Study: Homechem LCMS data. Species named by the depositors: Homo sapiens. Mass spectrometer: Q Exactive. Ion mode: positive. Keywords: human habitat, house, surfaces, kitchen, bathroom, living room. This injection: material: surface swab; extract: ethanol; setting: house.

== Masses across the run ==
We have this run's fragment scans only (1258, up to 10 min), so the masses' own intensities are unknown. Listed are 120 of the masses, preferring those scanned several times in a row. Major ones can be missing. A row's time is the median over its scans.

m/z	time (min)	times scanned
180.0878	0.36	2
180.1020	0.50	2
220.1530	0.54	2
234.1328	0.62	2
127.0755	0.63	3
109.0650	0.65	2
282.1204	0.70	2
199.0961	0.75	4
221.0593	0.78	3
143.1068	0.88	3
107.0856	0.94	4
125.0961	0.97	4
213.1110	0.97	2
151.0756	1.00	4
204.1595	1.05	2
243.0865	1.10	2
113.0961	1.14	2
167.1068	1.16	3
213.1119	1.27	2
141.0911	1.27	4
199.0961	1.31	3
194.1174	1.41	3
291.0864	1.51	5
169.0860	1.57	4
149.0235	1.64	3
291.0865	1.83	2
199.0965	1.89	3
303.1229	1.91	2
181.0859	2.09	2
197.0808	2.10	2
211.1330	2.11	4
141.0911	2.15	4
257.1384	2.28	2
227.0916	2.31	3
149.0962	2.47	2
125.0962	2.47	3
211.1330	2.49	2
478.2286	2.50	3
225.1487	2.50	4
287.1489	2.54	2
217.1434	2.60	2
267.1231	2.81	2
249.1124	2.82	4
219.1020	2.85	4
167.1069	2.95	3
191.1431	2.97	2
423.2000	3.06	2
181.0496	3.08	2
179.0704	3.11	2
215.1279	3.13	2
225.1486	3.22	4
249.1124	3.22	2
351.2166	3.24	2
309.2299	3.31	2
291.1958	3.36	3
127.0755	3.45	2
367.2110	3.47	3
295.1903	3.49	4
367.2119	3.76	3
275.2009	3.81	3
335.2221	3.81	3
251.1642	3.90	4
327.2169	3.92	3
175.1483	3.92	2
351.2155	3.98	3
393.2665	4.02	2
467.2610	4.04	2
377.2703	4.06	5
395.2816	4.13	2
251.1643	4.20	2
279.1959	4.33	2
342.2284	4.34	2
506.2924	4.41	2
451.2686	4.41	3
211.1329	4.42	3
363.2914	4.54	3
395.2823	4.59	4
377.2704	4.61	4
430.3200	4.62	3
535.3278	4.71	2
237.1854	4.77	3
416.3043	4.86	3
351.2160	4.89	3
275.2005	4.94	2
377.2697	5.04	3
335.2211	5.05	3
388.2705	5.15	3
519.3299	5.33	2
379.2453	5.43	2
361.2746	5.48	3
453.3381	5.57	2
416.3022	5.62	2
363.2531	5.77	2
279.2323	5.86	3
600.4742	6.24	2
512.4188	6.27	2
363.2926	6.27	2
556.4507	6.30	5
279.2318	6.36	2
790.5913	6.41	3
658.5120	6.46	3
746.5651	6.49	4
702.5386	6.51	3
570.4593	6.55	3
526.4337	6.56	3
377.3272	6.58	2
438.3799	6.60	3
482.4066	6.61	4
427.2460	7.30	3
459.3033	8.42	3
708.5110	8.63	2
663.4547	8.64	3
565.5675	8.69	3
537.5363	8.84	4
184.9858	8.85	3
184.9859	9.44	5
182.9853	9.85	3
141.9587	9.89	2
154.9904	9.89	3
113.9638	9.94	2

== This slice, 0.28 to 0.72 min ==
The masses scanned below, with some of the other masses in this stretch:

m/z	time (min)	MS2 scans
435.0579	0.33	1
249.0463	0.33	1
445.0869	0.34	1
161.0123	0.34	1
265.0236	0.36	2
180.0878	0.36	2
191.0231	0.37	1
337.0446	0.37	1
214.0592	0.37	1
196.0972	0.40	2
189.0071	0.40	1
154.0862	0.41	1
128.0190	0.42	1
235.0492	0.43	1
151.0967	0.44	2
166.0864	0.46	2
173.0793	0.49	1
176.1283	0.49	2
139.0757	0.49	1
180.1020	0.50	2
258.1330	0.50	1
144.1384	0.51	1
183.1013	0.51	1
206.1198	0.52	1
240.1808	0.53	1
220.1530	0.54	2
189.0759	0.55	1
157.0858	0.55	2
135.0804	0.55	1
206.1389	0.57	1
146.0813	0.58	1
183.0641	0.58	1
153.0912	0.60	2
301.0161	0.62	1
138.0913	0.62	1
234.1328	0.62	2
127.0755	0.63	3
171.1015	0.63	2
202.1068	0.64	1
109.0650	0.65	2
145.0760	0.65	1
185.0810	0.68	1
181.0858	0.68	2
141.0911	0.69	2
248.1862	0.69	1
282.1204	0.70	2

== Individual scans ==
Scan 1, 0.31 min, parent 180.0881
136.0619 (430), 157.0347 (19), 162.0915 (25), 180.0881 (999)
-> Ion formula probably C7H10N5O+. Confidence 0.61.
Candidates for C7H9N5O [M+H]+, with the chance of each: 29% 2-(6-aminopurin-9-yl)ethanol, Nc1ncnc2c1ncn2CCO; 11% 2-(6-imino-7H-purin-1-yl)ethanol, N=c1c2[nH]cnc2ncn1CCO; 60% none of these
Annotated peaks: m/z 180.0881 precursor; m/z 136.0619 C5H6N5+ loss of C2H4O

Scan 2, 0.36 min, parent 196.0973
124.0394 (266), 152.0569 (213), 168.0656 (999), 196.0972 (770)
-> Likely formula C10H14NO3 ([M]+, ion C10H14NO3+). Confidence 0.84.
Candidates for C10H14NO3 [M]+, with the chance of each: 17% CCOC(=O)c1ccc[n+](CCO)c1 (in silico); 4% CCOC(=O)c1cc[n+](CCO)cc1 (in silico); 79% none of these
Annotated peaks: m/z 196.0972 precursor; m/z 168.0656 C8H10NO3+ loss of C2H4; m/z 124.0394 C6H6NO2+ loss of C4H8O

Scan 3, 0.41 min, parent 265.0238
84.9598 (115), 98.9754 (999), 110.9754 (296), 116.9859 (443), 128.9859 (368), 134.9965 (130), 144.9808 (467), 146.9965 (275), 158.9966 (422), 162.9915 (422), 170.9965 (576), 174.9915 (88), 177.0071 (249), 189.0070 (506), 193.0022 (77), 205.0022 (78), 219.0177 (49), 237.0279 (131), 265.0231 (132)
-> Likely calcium adduct ion: CaC7H13O8+. Confidence 0.97.

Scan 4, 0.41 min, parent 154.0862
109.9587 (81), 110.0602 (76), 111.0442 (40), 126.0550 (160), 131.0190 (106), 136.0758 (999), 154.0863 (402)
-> Likely formula C8H11NO2 ([M+H]+, ion C8H12NO2+). Confidence 0.79.
Annotated peaks: m/z 154.0863 precursor; m/z 136.0758 C8H10NO+ loss of H2O; m/z 126.0550 C6H8NO2+ loss of C2H4; m/z 111.0442 C6H7O2+ loss of C2H5N; m/z 110.0602 C6H8NO+ loss of C2H4O

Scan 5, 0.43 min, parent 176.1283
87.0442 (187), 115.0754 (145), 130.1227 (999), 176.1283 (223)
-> Likely formula C8H17NO3 ([M+H]+, ion C8H18NO3+). Confidence 0.99. Class: Carboxylic acids and derivatives.
Annotated peaks: m/z 176.1283 precursor; m/z 130.1227 C7H16NO+ loss of CH2O2; m/z 115.0754 C6H11O2+ loss of C2H7NO; m/z 87.0442 C4H7O2+ loss of C4H11NO

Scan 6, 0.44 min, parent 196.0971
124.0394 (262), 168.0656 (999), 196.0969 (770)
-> Likely formula C10H14NO3 ([M]+, ion C10H14NO3+). Confidence 0.84.
Candidates for C10H14NO3 [M]+, with the chance of each: 17% CCOC(=O)c1ccc[n+](CCO)c1 (in silico); 4% CCOC(=O)c1cc[n+](CCO)cc1 (in silico); 79% none of these
Annotated peaks: m/z 196.0969 precursor; m/z 168.0656 C8H10NO3+ loss of C2H4; m/z 124.0394 C6H6NO2+ loss of C4H8O

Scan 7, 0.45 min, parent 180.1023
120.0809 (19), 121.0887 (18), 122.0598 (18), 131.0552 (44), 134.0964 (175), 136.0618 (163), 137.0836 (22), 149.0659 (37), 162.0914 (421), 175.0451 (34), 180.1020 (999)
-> Likely formula C10H13NO2 ([M+H]+, ion C10H14NO2+). Confidence 0.73.
Candidates for C10H13NO2 [M+H]+, with the chance of each: 6% Maltoxazine, O=C1CCC2=C1N1CCCC1OC2; 4% CC(O)=C1CC(=O)C2=C1CCCN2; 90% none of these
Annotated peaks: m/z 180.1020 precursor; m/z 162.0914 C10H12NO+ loss of H2O; m/z 134.0964 C9H12N+ loss of CH2O2; m/z 122.0598 C7H8NO+ loss of C3H6O; m/z 120.0809 C8H10N+ loss of C2H4O2

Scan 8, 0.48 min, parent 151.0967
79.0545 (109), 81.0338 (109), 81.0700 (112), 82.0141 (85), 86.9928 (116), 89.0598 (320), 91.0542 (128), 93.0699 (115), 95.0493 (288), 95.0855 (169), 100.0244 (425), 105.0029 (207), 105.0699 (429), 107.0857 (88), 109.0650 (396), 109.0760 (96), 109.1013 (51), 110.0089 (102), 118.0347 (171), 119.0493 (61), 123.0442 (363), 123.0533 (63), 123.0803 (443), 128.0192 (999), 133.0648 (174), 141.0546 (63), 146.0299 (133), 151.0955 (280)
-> Ion formula probably C6H15O4+. Some main peaks are unassigned, so the spectrum may be mixed.

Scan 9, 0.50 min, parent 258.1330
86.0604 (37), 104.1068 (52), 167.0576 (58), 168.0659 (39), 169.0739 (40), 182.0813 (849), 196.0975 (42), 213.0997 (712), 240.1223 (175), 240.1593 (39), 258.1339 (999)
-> Likely formula C12H19NO5 ([M+H]+, ion C12H20NO5+). Confidence 0.98.
Annotated peaks: m/z 258.1339 precursor; m/z 240.1223 C12H18NO4+ loss of H2O; m/z 213.0997 C10H15NO4+•; m/z 196.0975 C10H14NO3+ loss of C2H6O2; m/z 182.0813 C9H12NO3+ loss of C3H8O2; m/z 168.0659 C8H10NO3+ loss of C4H10O2; m/z 104.1068 C5H14NO+; m/z 86.0604 C4H8NO+

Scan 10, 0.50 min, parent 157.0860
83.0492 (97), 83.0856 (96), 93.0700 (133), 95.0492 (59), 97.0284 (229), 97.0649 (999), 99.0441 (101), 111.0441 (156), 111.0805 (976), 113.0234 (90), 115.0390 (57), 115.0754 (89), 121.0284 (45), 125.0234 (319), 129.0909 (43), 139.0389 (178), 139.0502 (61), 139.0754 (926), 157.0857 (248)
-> Likely formula C8H12O3 ([M+H]+, ion C8H13O3+). Confidence 0.81.
Annotated peaks: m/z 157.0857 precursor; m/z 139.0754 C8H11O2+ loss of H2O; m/z 129.0909 C7H13O2+ loss of CO; m/z 115.0754 C6H11O2+ loss of C2H2O; m/z 115.0390 C5H7O3+ loss of C3H6; m/z 113.0234 C5H5O3+ loss of C3H8; m/z 111.0805 C7H11O+ loss of CH2O2; m/z 111.0441 C6H7O2+ loss of C2H6O; m/z 99.0441 C5H7O2+ loss of C3H6O; m/z 97.0649 C6H9O+ loss of C2H4O2; m/z 97.0284 C5H5O2+ loss of C3H8O; m/z 95.0492 C6H7O+ loss of C2H6O2; m/z 93.0700 C7H9+ loss of CH2O2 + H2O; m/z 83.0856 C6H11+ loss of C2H2O3; m/z 83.0492 C5H7O+ loss of C3H6O2

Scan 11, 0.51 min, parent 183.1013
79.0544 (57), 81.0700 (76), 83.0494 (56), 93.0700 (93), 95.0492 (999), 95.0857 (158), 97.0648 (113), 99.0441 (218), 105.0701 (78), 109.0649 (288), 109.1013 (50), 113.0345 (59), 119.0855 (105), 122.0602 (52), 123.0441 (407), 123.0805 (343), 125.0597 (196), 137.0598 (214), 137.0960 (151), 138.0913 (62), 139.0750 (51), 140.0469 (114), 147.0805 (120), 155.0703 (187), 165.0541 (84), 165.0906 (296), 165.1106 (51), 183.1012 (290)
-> Ion formula C10H15O3+; adduct and structure open. Confidence 0.97.
Annotated peaks: m/z 183.1012 precursor; m/z 165.0906 C10H13O2+ loss of H2O; m/z 155.0703 C8H11O3+ loss of C2H4; m/z 147.0805 C10H11O+ loss of 2 H2O; m/z 140.0469 C7H8O3+•; m/z 139.0750 C8H11O2+ loss of C2H4O; m/z 137.0960 C9H13O+ loss of CH2O2; m/z 137.0598 C8H9O2+ loss of C2H6O; m/z 125.0597 C7H9O2+ loss of C3H6O; m/z 123.0441 C7H7O2+ loss of C3H8O; m/z 119.0855 C9H11+ loss of CH2O2 + H2O; m/z 109.1013 C8H13+ loss of C2H2O3; m/z 109.0649 C7H9O+ loss of C3H6O2; m/z 105.0701 C8H9+ loss of C2H6O3; m/z 99.0441 C5H7O2+ loss of C5H8O; m/z 97.0648 C6H9O+ loss of C4H6O2; m/z 95.0857 C7H11+ loss of C3H4O3; m/z 95.0492 C6H7O+ loss of C4H8O2; m/z 93.0700 C7H9+ loss of C3H6O3; m/z 83.0494 C5H7O+; m/z 81.0700 C6H9+; m/z 79.0544 C6H7+

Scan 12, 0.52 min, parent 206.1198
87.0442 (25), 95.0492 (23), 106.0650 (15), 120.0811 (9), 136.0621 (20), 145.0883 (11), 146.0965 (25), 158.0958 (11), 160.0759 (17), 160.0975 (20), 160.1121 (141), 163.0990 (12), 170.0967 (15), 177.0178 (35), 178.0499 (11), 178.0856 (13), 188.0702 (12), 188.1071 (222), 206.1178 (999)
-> Fragments with one fitting formula: 87.0442 C4H7O2+. Formula: undetermined. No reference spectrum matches.

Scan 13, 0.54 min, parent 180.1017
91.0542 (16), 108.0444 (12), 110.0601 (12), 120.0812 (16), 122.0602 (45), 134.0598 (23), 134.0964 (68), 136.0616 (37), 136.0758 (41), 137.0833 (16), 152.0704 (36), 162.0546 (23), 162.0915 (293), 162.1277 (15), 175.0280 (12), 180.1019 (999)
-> Likely formula C10H13NO2 ([M+H]+, ion C10H14NO2+). Confidence 0.73.
Candidates for C10H13NO2 [M+H]+, with the chance of each: 6% Maltoxazine, O=C1CCC2=C1N1CCCC1OC2; 4% CC(O)=C1CC(=O)C2=C1CCCN2; 90% none of these
Annotated peaks: m/z 180.1019 precursor; m/z 162.0915 C10H12NO+ loss of H2O; m/z 152.0704 C8H10NO2+ loss of C2H4; m/z 136.0758 C8H10NO+ loss of C2H4O; m/z 134.0964 C9H12N+ loss of CH2O2; m/z 134.0598 C8H8NO+ loss of C2H6O; m/z 122.0602 C7H8NO+ loss of C3H6O; m/z 120.0812 C8H10N+ loss of C2H4O2; m/z 110.0601 C6H8NO+ loss of C4H6O; m/z 108.0444 C6H6NO+ loss of C4H8O; m/z 91.0542 C7H7+ loss of C3H7NO2

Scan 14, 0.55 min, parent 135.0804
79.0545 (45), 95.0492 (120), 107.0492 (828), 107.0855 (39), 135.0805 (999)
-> Ion formula C9H11O+; adduct and structure open. Confidence 1.00. Class: Phenol ethers.
Annotated peaks: m/z 107.0855 C8H11+ loss of CO; m/z 107.0492 C7H7O+ loss of C2H4; m/z 95.0492 C6H7O+ loss of C3H4; m/z 79.0545 C6H7+ loss of C3H4O

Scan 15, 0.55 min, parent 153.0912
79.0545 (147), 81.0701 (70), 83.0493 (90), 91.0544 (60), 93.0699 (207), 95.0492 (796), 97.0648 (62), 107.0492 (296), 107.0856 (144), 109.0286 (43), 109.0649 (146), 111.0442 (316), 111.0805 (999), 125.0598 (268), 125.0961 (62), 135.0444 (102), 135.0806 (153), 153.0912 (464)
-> Ion formula C9H13O2+; adduct and structure open. Confidence 1.00.
Annotated peaks: m/z 153.0912 precursor; m/z 125.0961 C8H13O+ loss of CO; m/z 125.0598 C7H9O2+ loss of C2H4; m/z 111.0805 C7H11O+ loss of C2H2O; m/z 111.0442 C6H7O2+ loss of C3H6; m/z 109.0649 C7H9O+ loss of C2H4O; m/z 109.0286 C6H5O2+ loss of C3H8; m/z 107.0856 C8H11+ loss of CH2O2; m/z 107.0492 C7H7O+ loss of C2H6O; m/z 97.0648 C6H9O+ loss of C3H4O; m/z 95.0492 C6H7O+ loss of C3H6O; m/z 93.0699 C7H9+ loss of C2H4O2; m/z 91.0544 C7H7+ loss of C2H6O2; m/z 83.0493 C5H7O+ loss of C4H6O; m/z 81.0701 C6H9+ loss of C3H4O2; m/z 79.0545 C6H7+ loss of C3H6O2

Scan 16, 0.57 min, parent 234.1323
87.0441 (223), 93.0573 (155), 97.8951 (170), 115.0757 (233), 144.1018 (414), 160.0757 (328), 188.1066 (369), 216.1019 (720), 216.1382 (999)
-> Fragments with one fitting formula: 144.1018 C7H14NO2+, 115.0757 C6H11O2+, 87.0441 C4H7O2+. Formula: undetermined. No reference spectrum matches.

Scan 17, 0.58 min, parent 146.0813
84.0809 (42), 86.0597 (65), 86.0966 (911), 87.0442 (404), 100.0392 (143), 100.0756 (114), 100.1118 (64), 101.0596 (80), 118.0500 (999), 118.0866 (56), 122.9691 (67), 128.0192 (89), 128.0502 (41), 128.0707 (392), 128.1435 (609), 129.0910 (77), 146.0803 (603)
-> Likely formula C6H11NO3 ([M+H]+, ion C6H12NO3+). Confidence 0.96.
Annotated peaks: m/z 146.0803 precursor; m/z 128.0707 C6H10NO2+ loss of H2O; m/z 118.0866 C5H12NO2+ loss of CO; m/z 118.0500 C4H8NO3+ loss of C2H4; m/z 101.0596 C5H9O2+ loss of CH3NO; m/z 100.0756 C5H10NO+ loss of CH2O2; m/z 100.0392 C4H6NO2+ loss of C2H6O; m/z 87.0442 C4H7O2+ loss of C2H5NO; m/z 86.0597 C4H8NO+ loss of C2H4O2; m/z 84.0809 C5H10N+ loss of CH2O3

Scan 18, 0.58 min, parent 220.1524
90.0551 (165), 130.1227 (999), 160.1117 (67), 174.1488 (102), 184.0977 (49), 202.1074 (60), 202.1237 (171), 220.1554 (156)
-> Fragments with one fitting formula: 174.1488 C9H20NO2+, 130.1227 C7H16NO+. Formula: undetermined. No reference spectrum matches.

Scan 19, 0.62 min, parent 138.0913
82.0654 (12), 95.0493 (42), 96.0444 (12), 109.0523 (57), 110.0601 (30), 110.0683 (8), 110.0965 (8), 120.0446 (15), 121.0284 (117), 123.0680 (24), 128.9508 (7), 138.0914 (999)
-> Likely formula C8H11NO ([M+H]+, ion C8H12NO+). Confidence 0.74.
Annotated peaks: m/z 138.0914 precursor; m/z 110.0965 C7H12N+ loss of CO; m/z 110.0601 C6H8NO+ loss of C2H4; m/z 109.0523 C6H7NO+•; m/z 96.0444 C5H6NO+ loss of C3H6; m/z 95.0493 C6H7O+ loss of C2H5N; m/z 82.0654 C5H8N+ loss of C3H4O

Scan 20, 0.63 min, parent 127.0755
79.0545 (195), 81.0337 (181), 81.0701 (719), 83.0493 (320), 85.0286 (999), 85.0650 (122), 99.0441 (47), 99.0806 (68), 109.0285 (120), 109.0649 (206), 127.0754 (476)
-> Ion formula C7H11O2+; adduct and structure open. Confidence 1.00.
Annotated peaks: m/z 127.0754 precursor; m/z 109.0649 C7H9O+ loss of H2O; m/z 99.0806 C6H11O+ loss of CO; m/z 99.0441 C5H7O2+ loss of C2H4; m/z 85.0650 C5H9O+ loss of C2H2O; m/z 85.0286 C4H5O2+ loss of C3H6; m/z 83.0493 C5H7O+ loss of C2H4O; m/z 81.0701 C6H9+ loss of CH2O2; m/z 81.0337 C5H5O+ loss of C2H6O; m/z 79.0545 C6H7+ loss of CH4O2

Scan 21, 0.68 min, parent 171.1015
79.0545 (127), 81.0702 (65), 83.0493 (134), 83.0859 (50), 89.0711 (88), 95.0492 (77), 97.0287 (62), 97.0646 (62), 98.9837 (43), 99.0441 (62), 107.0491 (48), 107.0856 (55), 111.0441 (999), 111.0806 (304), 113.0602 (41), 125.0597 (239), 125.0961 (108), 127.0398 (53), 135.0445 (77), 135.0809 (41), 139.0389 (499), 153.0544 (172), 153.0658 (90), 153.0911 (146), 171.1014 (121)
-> Likely formula C9H14O3 ([M+H]+, ion C9H15O3+). Confidence 0.80.
Annotated peaks: m/z 171.1014 precursor; m/z 153.0911 C9H13O2+ loss of H2O; m/z 127.0398 C6H7O3+ loss of C3H8; m/z 125.0961 C8H13O+ loss of CH2O2; m/z 125.0597 C7H9O2+ loss of C2H6O; m/z 113.0602 C6H9O2+ loss of C3H6O; m/z 111.0806 C7H11O+ loss of C2H4O2; m/z 111.0441 C6H7O2+ loss of C3H8O; m/z 107.0856 C8H11+ loss of CH2O2 + H2O; m/z 107.0491 C7H7O+; m/z 99.0441 C5H7O2+ loss of C4H8O; m/z 97.0646 C6H9O+ loss of C3H6O2; m/z 97.0287 C5H5O2+ loss of C4H10O; m/z 95.0492 C6H7O+ loss of C3H8O2; m/z 83.0859 C6H11+ loss of C3H4O3; m/z 83.0493 C5H7O+ loss of C4H8O2; m/z 81.0702 C6H9+ loss of C3H6O3; m/z 79.0545 C6H7+ loss of C3H8O3

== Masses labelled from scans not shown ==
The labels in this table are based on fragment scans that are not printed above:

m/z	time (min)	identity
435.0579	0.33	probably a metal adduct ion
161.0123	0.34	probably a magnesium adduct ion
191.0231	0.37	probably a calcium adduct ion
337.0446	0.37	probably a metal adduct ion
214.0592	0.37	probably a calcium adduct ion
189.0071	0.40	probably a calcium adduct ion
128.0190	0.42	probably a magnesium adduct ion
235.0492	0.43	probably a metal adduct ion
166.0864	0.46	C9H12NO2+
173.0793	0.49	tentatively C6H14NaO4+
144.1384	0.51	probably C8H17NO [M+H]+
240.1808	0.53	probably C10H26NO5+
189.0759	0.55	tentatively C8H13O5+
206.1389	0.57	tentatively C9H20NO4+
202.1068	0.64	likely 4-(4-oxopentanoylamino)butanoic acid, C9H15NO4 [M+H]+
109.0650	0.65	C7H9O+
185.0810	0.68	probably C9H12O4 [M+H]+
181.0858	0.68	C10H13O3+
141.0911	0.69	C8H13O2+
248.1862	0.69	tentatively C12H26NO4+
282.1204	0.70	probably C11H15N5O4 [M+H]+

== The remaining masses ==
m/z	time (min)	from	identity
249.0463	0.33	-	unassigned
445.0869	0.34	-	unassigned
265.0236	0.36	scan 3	probably a calcium adduct ion
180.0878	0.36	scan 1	tentatively C7H10N5O+
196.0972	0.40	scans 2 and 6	probably C10H14NO3 [M]+
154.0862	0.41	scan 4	probably C8H11NO2 [M+H]+
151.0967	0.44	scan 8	tentatively C6H15O4+ (the spectrum may be mixed)
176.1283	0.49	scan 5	probably C8H17NO3 [M+H]+
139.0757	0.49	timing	probably [M+H-H2O]+ of the molecule that gives 157.0858 (C8H12O3)
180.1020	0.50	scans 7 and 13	probably C10H13NO2 [M+H]+
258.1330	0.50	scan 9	probably C12H19NO5 [M+H]+
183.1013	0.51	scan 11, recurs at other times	C10H15O3+ (perhaps background, or a peak's tail)
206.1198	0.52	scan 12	unassigned
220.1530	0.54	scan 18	unassigned
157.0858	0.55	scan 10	probably C8H12O3 [M+H]+
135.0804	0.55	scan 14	C9H11O+
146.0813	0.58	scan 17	probably C6H11NO3 [M+H]+
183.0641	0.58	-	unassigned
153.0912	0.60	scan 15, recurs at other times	C9H13O2+ (perhaps background, or a peak's tail)
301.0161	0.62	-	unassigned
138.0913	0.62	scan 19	probably C8H11NO [M+H]+
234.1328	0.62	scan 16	unassigned
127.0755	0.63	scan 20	C7H11O2+
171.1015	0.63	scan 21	probably C9H14O3 [M+H]+
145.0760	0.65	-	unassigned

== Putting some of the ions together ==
- At 0.55 min, 2 masses probably come from one molecule, C8H12O3: 157.0858 [M+H]+ and 139.0757 [M+H-H2O]+.